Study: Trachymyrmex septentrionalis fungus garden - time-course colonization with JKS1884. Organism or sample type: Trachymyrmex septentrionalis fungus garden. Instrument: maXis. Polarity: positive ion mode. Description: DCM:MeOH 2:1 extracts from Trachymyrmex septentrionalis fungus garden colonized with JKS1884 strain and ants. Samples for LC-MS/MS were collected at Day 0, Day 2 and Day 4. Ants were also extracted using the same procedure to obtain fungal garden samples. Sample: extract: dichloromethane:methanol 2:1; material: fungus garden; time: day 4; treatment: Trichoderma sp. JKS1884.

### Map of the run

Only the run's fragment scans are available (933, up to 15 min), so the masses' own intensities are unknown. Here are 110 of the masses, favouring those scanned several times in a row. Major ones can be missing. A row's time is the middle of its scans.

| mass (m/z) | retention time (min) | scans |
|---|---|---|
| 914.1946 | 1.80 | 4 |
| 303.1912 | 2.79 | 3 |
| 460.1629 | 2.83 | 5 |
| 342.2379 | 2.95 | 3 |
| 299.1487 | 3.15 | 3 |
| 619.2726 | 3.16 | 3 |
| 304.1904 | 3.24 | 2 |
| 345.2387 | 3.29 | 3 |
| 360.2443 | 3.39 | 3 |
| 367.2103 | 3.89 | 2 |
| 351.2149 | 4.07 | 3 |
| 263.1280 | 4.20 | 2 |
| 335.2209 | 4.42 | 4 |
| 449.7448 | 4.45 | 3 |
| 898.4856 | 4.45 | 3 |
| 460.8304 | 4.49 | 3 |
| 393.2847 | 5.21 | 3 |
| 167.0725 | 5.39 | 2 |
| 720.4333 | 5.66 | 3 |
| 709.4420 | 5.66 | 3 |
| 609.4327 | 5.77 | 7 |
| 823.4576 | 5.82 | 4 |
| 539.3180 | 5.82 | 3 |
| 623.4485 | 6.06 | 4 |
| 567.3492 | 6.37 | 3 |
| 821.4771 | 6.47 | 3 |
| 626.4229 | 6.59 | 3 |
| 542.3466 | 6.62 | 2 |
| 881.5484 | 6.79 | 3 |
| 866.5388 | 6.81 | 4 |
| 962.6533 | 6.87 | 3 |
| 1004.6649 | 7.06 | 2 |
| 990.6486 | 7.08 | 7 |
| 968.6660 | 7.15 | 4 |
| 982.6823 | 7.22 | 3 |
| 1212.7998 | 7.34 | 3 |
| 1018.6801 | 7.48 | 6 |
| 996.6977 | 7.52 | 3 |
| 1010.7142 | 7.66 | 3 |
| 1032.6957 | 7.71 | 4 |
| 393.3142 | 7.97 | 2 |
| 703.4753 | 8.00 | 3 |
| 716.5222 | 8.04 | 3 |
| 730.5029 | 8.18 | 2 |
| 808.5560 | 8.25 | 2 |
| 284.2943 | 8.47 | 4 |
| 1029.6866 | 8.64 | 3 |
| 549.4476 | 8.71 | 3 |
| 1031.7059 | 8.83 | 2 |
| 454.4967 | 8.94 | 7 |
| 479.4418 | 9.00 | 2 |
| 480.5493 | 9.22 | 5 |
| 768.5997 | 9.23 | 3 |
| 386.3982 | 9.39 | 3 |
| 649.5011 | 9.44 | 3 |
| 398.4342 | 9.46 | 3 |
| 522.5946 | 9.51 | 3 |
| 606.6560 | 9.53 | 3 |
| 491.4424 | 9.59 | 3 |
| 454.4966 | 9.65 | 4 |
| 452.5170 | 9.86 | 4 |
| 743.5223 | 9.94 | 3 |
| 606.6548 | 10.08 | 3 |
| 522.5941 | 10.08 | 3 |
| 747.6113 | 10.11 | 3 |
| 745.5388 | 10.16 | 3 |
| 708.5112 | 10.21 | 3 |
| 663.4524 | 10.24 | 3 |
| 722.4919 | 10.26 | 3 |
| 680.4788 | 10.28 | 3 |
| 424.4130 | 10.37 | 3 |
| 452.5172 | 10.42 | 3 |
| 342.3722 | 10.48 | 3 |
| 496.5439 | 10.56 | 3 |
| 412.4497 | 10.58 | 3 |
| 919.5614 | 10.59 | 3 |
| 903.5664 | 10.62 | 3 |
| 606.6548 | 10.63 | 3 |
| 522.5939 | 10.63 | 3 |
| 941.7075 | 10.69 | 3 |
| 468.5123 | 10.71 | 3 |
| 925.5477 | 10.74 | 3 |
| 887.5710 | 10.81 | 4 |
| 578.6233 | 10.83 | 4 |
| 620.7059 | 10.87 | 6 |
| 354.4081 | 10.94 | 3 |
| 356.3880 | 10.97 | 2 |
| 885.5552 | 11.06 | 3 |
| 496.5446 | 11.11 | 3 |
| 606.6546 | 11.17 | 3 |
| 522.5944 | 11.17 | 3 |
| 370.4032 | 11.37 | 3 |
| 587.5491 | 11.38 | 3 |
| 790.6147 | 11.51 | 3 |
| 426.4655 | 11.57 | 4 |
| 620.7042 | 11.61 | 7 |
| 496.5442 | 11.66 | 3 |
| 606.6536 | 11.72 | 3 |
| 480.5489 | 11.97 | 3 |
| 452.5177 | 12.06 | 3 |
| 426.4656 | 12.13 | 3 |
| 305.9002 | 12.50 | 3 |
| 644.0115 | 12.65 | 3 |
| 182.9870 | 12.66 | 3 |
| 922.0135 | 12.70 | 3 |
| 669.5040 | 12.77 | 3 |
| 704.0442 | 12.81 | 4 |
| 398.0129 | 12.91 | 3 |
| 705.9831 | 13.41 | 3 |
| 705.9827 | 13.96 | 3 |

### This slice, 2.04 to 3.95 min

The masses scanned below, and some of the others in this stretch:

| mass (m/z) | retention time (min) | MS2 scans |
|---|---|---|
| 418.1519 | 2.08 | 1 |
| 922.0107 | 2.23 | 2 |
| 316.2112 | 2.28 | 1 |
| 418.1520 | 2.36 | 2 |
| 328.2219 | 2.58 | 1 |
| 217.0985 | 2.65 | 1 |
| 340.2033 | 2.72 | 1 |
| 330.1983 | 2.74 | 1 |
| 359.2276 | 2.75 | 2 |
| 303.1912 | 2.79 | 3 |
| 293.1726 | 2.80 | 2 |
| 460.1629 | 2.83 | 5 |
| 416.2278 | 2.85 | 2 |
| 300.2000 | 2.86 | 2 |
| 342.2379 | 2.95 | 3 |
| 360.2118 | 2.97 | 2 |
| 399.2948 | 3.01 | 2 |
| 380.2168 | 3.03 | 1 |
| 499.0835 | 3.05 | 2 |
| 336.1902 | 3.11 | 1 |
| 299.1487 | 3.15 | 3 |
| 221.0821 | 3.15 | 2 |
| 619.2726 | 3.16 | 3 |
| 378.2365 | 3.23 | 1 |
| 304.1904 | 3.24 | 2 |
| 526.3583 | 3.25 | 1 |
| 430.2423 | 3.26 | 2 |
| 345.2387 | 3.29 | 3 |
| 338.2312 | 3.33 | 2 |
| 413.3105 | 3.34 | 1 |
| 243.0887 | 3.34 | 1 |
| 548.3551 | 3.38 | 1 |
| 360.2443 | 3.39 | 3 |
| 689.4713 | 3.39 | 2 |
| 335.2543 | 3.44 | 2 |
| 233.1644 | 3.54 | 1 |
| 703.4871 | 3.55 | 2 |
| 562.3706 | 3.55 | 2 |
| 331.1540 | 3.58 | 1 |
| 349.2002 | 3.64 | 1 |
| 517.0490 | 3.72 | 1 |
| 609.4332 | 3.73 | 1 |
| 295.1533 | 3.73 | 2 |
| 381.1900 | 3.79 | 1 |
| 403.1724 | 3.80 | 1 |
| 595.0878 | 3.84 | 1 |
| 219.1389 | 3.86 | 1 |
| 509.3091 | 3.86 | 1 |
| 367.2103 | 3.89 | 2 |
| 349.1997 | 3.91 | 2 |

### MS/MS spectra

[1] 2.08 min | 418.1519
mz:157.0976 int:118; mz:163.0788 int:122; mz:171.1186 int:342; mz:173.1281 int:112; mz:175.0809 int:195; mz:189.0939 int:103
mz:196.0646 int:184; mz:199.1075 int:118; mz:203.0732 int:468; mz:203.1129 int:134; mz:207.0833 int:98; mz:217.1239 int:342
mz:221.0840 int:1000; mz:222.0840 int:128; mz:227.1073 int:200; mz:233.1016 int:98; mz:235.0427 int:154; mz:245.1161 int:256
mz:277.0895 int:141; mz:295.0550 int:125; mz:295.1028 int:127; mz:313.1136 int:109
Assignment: Low-mass fragments fit 171.1186 C13H15+. No confident formula. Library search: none.

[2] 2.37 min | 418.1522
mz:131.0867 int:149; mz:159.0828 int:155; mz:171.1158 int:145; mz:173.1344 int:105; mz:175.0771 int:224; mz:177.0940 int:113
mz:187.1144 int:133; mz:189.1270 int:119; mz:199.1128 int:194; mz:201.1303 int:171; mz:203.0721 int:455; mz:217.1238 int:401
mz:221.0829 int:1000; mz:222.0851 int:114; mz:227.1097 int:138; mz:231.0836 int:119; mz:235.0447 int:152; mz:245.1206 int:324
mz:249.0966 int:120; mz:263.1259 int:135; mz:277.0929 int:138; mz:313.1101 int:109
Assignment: Low-mass fragments fit 173.1344 C13H17+, 131.0867 C10H11+. No confident formula. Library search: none.

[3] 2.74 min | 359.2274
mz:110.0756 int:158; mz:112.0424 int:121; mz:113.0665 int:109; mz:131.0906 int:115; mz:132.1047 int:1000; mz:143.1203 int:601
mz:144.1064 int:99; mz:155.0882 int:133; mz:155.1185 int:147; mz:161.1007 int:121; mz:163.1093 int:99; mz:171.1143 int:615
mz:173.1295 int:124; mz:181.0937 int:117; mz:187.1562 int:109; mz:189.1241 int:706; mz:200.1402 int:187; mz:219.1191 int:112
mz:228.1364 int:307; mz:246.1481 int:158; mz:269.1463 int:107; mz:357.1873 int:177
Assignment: Best ion formula, uncertain: C16H31N4O5+.

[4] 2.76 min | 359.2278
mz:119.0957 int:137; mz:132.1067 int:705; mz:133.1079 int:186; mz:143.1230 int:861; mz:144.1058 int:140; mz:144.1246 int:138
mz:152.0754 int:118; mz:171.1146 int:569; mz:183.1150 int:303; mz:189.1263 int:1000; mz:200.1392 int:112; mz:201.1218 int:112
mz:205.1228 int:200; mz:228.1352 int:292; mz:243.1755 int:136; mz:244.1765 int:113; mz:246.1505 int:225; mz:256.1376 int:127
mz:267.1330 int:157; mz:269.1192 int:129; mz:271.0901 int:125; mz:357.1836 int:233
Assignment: Best ion formula, uncertain: C16H31N4O5+.

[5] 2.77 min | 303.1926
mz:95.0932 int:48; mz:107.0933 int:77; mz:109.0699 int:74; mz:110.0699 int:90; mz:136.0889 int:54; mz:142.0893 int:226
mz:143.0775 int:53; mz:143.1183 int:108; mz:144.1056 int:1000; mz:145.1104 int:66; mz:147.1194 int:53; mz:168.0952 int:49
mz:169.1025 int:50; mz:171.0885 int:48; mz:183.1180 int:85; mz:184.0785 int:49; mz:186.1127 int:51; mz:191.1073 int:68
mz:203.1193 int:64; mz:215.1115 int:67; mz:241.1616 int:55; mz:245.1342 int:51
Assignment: Best ion formula, uncertain: C14H27N2O5+. This scan alone may not settle the call. Some main peaks are unassigned, so the spectrum may be mixed.

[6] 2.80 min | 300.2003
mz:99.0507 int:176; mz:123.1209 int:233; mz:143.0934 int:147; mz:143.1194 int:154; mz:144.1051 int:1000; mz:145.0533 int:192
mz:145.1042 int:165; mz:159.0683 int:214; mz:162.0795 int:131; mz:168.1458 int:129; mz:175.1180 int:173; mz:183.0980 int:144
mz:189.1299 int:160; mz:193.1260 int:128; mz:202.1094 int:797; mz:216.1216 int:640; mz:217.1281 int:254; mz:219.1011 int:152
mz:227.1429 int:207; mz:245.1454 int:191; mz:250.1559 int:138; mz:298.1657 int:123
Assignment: Low-mass fragments fit 143.1194 C7H15N2O+. No confident formula. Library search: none.

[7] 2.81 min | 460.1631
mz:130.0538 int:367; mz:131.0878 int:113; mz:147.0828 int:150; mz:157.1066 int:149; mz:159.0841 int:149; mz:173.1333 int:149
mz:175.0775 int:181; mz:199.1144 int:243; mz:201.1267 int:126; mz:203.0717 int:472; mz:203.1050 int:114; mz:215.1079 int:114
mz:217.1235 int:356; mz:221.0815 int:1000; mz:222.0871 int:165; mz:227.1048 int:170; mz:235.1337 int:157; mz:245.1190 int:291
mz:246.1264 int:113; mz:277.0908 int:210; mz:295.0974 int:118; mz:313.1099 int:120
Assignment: Best ion formula, uncertain: C20H30NO9S+. Confidence 0.51.
Annotated peaks:
- 159.0841 = C8H15OS+
- 173.1333 = C13H17+
- 175.0775 = C11H11O2+
- 203.0717 = C12H11O3+
- 215.1079 = C14H15O2+
- 217.1235 = C14H17O2+
- 221.0815 = C12H13O4+
- 235.1337 = C14H19O3+
- 245.1190 = C15H17O3+
- 246.1264 = C15H18O3+•
- 277.0908 = C15H17O3S+
- 295.0974 = C18H15O4+

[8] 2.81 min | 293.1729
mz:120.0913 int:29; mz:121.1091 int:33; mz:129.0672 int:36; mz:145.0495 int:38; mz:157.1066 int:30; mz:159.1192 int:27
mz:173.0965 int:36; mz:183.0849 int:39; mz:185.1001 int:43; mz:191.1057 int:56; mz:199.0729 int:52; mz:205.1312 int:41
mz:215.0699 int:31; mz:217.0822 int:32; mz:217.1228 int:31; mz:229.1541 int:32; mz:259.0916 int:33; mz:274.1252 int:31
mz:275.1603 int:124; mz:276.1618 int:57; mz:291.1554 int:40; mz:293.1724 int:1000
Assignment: Best ion formula, uncertain: C15H26NaO4+. This scan alone may not settle the call.

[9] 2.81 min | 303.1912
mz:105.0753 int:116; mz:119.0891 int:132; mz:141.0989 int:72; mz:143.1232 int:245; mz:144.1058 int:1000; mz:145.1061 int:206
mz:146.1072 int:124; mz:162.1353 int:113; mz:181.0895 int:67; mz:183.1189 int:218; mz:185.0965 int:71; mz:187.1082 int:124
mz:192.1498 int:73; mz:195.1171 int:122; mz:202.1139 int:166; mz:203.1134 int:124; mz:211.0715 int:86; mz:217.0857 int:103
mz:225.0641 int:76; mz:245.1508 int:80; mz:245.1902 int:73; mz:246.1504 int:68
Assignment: Best ion formula, uncertain: C14H27N2O5+. This scan alone may not settle the call. Some main peaks are unassigned, so the spectrum may be mixed.

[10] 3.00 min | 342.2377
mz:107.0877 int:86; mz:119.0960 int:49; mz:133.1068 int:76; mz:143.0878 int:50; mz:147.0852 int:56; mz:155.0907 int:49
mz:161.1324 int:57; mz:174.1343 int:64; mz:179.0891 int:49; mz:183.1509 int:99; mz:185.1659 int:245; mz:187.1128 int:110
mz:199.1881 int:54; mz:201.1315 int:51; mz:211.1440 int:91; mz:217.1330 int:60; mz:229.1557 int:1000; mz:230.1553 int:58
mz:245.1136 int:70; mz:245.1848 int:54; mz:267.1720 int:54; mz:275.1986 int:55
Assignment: Ion C17H32N3O4+, likely [M+H]+ of C17H31N3O4; structure open. Confidence 0.91.
Annotated peaks:
- 161.1324 = C12H17+
- 183.1509 = C10H19N2O+
- 185.1659 = C10H21N2O+
- 187.1128 = C13H15O+
- 211.1440 = C11H19N2O2+
- 229.1557 = C11H21N2O3+
- 230.1553 = C15H20NO+
- 267.1720 = C14H23N2O3+ (C3H9NO lost)
- 275.1986 = C13H27N2O4+ (C4H5N lost)

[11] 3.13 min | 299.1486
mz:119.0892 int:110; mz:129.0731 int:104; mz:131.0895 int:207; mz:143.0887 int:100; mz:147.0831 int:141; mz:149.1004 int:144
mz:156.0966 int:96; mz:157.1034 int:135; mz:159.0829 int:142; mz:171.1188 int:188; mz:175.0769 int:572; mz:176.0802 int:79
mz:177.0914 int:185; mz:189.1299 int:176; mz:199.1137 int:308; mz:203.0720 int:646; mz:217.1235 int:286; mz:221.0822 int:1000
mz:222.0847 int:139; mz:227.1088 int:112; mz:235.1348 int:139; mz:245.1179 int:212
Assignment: Putatively Hydroheptilidic-acid (C15H22O6, [M+H]+): C1OC(=O)C2C(C=C(CO)C(=O)O)C(C(C)C)CCC12O No standard was run, so an isomer is possible.
Annotated peaks:
- 171.1188 = C13H15+
- 177.0914 = C11H13O2+
- 199.1137 = C14H15O+
- 203.0720 = C12H11O3+
- 217.1235 = C14H17O2+
- 221.0822 = C12H13O4+
- 227.1088 = C15H15O2+
- 235.1348 = C14H19O3+ (CH2O2 + H2O lost)
- 245.1179 = C15H17O3+ (3 H2O lost)

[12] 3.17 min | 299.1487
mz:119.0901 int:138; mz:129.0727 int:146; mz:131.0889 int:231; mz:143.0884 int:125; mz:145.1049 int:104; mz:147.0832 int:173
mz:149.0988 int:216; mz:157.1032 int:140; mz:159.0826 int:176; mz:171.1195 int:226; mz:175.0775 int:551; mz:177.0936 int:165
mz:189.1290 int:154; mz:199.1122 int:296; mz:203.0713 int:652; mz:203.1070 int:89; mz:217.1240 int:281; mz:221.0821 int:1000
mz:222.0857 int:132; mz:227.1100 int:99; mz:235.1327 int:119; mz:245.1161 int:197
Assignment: Level 2: Hydroheptilidic-acid | C15H22O6 | [M+H]+ | CC(C)C1CCC2(O)COC(=O)C2C1C=C(CO)C(=O)O.
Annotated peaks:
- 189.1290 = C13H17O+
- 199.1122 = C14H15O+
- 203.0713 = C12H11O3+
- 217.1240 = C14H17O2+
- 221.0821 = C12H13O4+
- 235.1327 = C14H19O3+ (CH2O2 + H2O lost)

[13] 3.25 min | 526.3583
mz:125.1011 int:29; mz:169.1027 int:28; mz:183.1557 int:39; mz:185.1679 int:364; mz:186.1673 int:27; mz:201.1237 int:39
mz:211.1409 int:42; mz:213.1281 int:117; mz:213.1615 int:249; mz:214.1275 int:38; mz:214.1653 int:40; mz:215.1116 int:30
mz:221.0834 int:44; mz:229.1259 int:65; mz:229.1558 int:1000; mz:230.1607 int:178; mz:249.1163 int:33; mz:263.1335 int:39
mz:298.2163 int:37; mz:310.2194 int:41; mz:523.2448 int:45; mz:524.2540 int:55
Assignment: Ion C26H48N5O6+, likely [M+H]+ of C26H47N5O6; structure open. Confidence 0.84.
Annotated peaks:
- 211.1409 = C6H19N4O4+
- 213.1281 = C15H17O+
- 213.1615 = C11H21N2O2+
- 229.1558 = C11H21N2O3+

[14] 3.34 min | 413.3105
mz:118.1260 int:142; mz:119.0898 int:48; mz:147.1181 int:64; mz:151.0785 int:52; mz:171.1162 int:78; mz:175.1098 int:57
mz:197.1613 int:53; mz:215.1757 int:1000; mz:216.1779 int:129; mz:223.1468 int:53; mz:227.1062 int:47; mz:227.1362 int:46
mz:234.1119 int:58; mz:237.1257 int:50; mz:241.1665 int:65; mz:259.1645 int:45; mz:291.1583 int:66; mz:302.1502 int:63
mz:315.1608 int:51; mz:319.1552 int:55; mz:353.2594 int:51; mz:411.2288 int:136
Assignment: Ion C21H41N4O4+, likely [M+H]+ of C21H40N4O4; structure open. This scan alone may not settle the call. Confidence 0.91.
Annotated peaks:
- 147.1181 = C11H15+
- 175.1098 = C7H15N2O3+
- 215.1757 = C11H23N2O2+
- 223.1468 = C12H19N2O2+
- 241.1665 = C11H21N4O2+

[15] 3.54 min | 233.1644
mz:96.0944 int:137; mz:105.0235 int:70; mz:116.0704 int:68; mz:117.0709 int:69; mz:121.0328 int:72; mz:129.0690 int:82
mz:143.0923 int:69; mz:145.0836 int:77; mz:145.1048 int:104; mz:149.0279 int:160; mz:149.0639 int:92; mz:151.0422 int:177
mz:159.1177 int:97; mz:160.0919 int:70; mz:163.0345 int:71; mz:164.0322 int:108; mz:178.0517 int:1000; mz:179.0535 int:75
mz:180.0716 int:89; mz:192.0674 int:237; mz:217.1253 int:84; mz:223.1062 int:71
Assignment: Low-mass fragments fit 159.1177 C12H15+, 117.0709 C9H9+. No confident formula. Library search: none.

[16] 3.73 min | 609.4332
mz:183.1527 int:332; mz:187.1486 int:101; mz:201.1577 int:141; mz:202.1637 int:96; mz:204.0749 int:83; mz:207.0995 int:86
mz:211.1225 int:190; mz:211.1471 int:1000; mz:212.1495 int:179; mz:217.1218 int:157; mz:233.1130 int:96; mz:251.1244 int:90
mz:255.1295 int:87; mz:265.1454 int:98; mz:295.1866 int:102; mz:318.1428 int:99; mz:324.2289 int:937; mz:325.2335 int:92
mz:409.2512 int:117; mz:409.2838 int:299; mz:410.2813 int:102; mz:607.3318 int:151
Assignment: Best ion formula, uncertain: C31H57N6O6+.

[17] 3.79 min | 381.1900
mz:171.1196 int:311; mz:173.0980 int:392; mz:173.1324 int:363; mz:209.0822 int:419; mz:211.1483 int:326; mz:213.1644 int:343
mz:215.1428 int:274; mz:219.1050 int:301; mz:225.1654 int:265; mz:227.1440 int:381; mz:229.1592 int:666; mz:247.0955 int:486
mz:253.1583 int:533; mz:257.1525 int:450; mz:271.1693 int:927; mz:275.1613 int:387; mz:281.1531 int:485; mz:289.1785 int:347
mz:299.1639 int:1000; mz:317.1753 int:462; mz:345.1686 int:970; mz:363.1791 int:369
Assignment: Ion C20H29O7+, likely [M+H]+ of C20H28O7; structure open. Confidence 0.95.
Annotated peaks:
- 173.0980 = C12H13O+
- 173.1324 = C13H17+
- 209.0822 = C11H13O4+
- 211.1483 = C16H19+
- 213.1644 = C16H21+
- 215.1428 = C15H19O+
- 225.1654 = C17H21+
- 227.1440 = C16H19O+
- 229.1592 = C16H21O+
- 253.1583 = C18H21O+
- 271.1693 = C18H23O2+
- 281.1531 = C19H21O2+
- 299.1639 = C19H23O3+
- 317.1753 = C19H25O4+ (CH2O2 + H2O lost)

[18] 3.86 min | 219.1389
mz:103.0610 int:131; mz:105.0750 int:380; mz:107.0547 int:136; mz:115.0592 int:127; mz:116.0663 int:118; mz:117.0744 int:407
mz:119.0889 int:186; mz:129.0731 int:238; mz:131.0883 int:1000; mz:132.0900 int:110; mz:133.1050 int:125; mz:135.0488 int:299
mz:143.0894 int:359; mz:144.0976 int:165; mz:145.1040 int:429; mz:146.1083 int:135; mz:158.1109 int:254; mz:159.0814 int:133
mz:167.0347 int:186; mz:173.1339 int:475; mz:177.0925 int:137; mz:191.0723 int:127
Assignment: Ion C14H19O2+, likely [M+H]+ of C14H18O2; structure open. Some main peaks are unassigned, so the spectrum may be mixed.

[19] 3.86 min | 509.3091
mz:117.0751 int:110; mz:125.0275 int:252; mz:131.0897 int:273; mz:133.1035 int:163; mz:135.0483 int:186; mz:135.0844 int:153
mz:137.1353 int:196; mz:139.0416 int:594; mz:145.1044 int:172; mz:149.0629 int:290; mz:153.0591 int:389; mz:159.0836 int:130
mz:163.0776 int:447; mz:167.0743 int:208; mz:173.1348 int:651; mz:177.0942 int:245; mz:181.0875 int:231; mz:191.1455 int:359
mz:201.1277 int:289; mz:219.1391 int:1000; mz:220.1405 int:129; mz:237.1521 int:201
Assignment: Best ion formula, uncertain: C28H45O8+. This ion alone may not settle the call. Some main peaks are unassigned, so the spectrum may be mixed.

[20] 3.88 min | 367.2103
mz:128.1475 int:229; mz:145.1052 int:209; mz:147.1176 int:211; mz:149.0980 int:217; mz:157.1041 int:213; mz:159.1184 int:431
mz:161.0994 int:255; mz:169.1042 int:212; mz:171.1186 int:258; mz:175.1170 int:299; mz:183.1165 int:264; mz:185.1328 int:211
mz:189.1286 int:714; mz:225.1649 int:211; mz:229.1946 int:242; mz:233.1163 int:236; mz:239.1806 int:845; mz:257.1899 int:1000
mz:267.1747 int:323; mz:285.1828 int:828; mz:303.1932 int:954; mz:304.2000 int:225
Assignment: Composition C20H31O6+; not identified further. This scan alone may not settle the call.

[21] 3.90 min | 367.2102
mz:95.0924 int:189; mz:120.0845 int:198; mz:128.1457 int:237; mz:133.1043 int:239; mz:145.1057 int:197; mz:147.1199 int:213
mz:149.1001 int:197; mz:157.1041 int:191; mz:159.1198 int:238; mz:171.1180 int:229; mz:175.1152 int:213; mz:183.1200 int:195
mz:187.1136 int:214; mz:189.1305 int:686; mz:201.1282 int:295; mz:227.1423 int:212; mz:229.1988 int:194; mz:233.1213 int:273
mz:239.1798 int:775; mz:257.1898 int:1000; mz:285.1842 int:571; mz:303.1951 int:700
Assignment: Composition C20H31O6+; not identified further. This scan alone may not settle the call.

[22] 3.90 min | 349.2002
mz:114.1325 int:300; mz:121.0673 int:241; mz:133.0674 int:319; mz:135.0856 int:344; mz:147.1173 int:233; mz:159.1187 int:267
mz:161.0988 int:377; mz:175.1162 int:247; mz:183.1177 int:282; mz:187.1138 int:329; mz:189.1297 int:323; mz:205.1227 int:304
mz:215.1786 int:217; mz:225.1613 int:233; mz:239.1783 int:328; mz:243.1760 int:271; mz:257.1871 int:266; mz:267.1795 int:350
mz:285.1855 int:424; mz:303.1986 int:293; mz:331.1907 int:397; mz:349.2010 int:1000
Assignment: Ion C20H29O5+, likely [M+H]+ of C20H28O5; structure open.

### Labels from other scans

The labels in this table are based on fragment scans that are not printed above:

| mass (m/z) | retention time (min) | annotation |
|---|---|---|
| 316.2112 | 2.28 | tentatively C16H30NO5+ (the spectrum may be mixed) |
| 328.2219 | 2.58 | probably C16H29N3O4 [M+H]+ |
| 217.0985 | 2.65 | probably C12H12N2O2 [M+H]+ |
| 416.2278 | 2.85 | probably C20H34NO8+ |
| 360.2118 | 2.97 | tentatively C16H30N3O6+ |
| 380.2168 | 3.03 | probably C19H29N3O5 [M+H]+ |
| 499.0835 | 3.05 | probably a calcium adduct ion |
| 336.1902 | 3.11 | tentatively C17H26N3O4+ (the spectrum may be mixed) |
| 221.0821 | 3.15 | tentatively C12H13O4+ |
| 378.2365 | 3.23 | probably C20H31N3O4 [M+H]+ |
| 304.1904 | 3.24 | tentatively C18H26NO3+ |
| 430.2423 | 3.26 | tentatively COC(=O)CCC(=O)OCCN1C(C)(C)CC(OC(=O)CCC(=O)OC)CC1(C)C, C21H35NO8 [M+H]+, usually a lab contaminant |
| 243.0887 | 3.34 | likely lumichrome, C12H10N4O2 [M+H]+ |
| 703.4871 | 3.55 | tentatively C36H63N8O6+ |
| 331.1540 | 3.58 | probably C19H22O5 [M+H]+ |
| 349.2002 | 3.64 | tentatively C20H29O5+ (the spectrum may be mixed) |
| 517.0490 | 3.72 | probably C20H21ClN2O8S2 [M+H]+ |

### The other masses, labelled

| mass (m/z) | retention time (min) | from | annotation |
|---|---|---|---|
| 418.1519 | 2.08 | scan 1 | unassigned |
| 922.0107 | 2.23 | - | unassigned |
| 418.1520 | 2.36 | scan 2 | unassigned |
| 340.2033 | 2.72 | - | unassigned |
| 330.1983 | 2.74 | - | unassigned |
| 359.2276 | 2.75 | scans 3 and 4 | tentatively C16H31N4O5+ |
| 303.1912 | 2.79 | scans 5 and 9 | tentatively C14H27N2O5+ (the spectrum may be mixed) |
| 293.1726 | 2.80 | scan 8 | tentatively C15H26NaO4+ |
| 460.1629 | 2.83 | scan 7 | tentatively C20H30NO9S+ |
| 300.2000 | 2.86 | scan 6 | unassigned |
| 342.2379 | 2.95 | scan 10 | probably C17H31N3O4 [M+H]+ |
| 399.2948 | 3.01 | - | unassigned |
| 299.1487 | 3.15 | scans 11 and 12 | putatively Hydroheptilidic-acid, C15H22O6 [M+H]+ |
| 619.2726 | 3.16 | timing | probably [2M+Na]+ of the molecule that gives 299.1487 (putatively Hydroheptilidic-acid) |
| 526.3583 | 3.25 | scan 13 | probably C26H47N5O6 [M+H]+ |
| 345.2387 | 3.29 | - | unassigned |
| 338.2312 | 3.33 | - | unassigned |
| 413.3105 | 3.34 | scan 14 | probably C21H40N4O4 [M+H]+ |
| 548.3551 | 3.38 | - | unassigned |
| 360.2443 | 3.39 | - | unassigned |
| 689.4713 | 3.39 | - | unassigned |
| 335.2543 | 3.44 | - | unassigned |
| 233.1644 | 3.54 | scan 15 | unassigned |
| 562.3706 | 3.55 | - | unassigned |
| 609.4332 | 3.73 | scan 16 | tentatively C31H57N6O6+ |
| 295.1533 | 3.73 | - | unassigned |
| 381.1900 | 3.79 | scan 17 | probably C20H28O7 [M+H]+ |
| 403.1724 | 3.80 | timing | probably [M+Na]+ of the molecule that gives 381.1900 (C20H28O7) |
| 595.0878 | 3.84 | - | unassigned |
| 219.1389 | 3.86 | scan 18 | probably C14H18O2 [M+H]+ (the spectrum may be mixed) |
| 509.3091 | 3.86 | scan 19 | tentatively C28H45O8+ (the spectrum may be mixed) |
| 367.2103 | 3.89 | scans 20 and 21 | probably C20H31O6+ |
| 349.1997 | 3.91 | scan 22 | probably C20H28O5 [M+H]+ |

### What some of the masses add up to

- At 3.15 min, 2 masses probably come from one molecule, putatively Hydroheptilidic-acid (C15H22O6): 299.1487 [M+H]+ and 619.2726 [2M+Na]+.
- At 3.79 min, 2 masses probably come from one molecule, C20H28O7: 381.1900 [M+H]+ and 403.1724 [M+Na]+.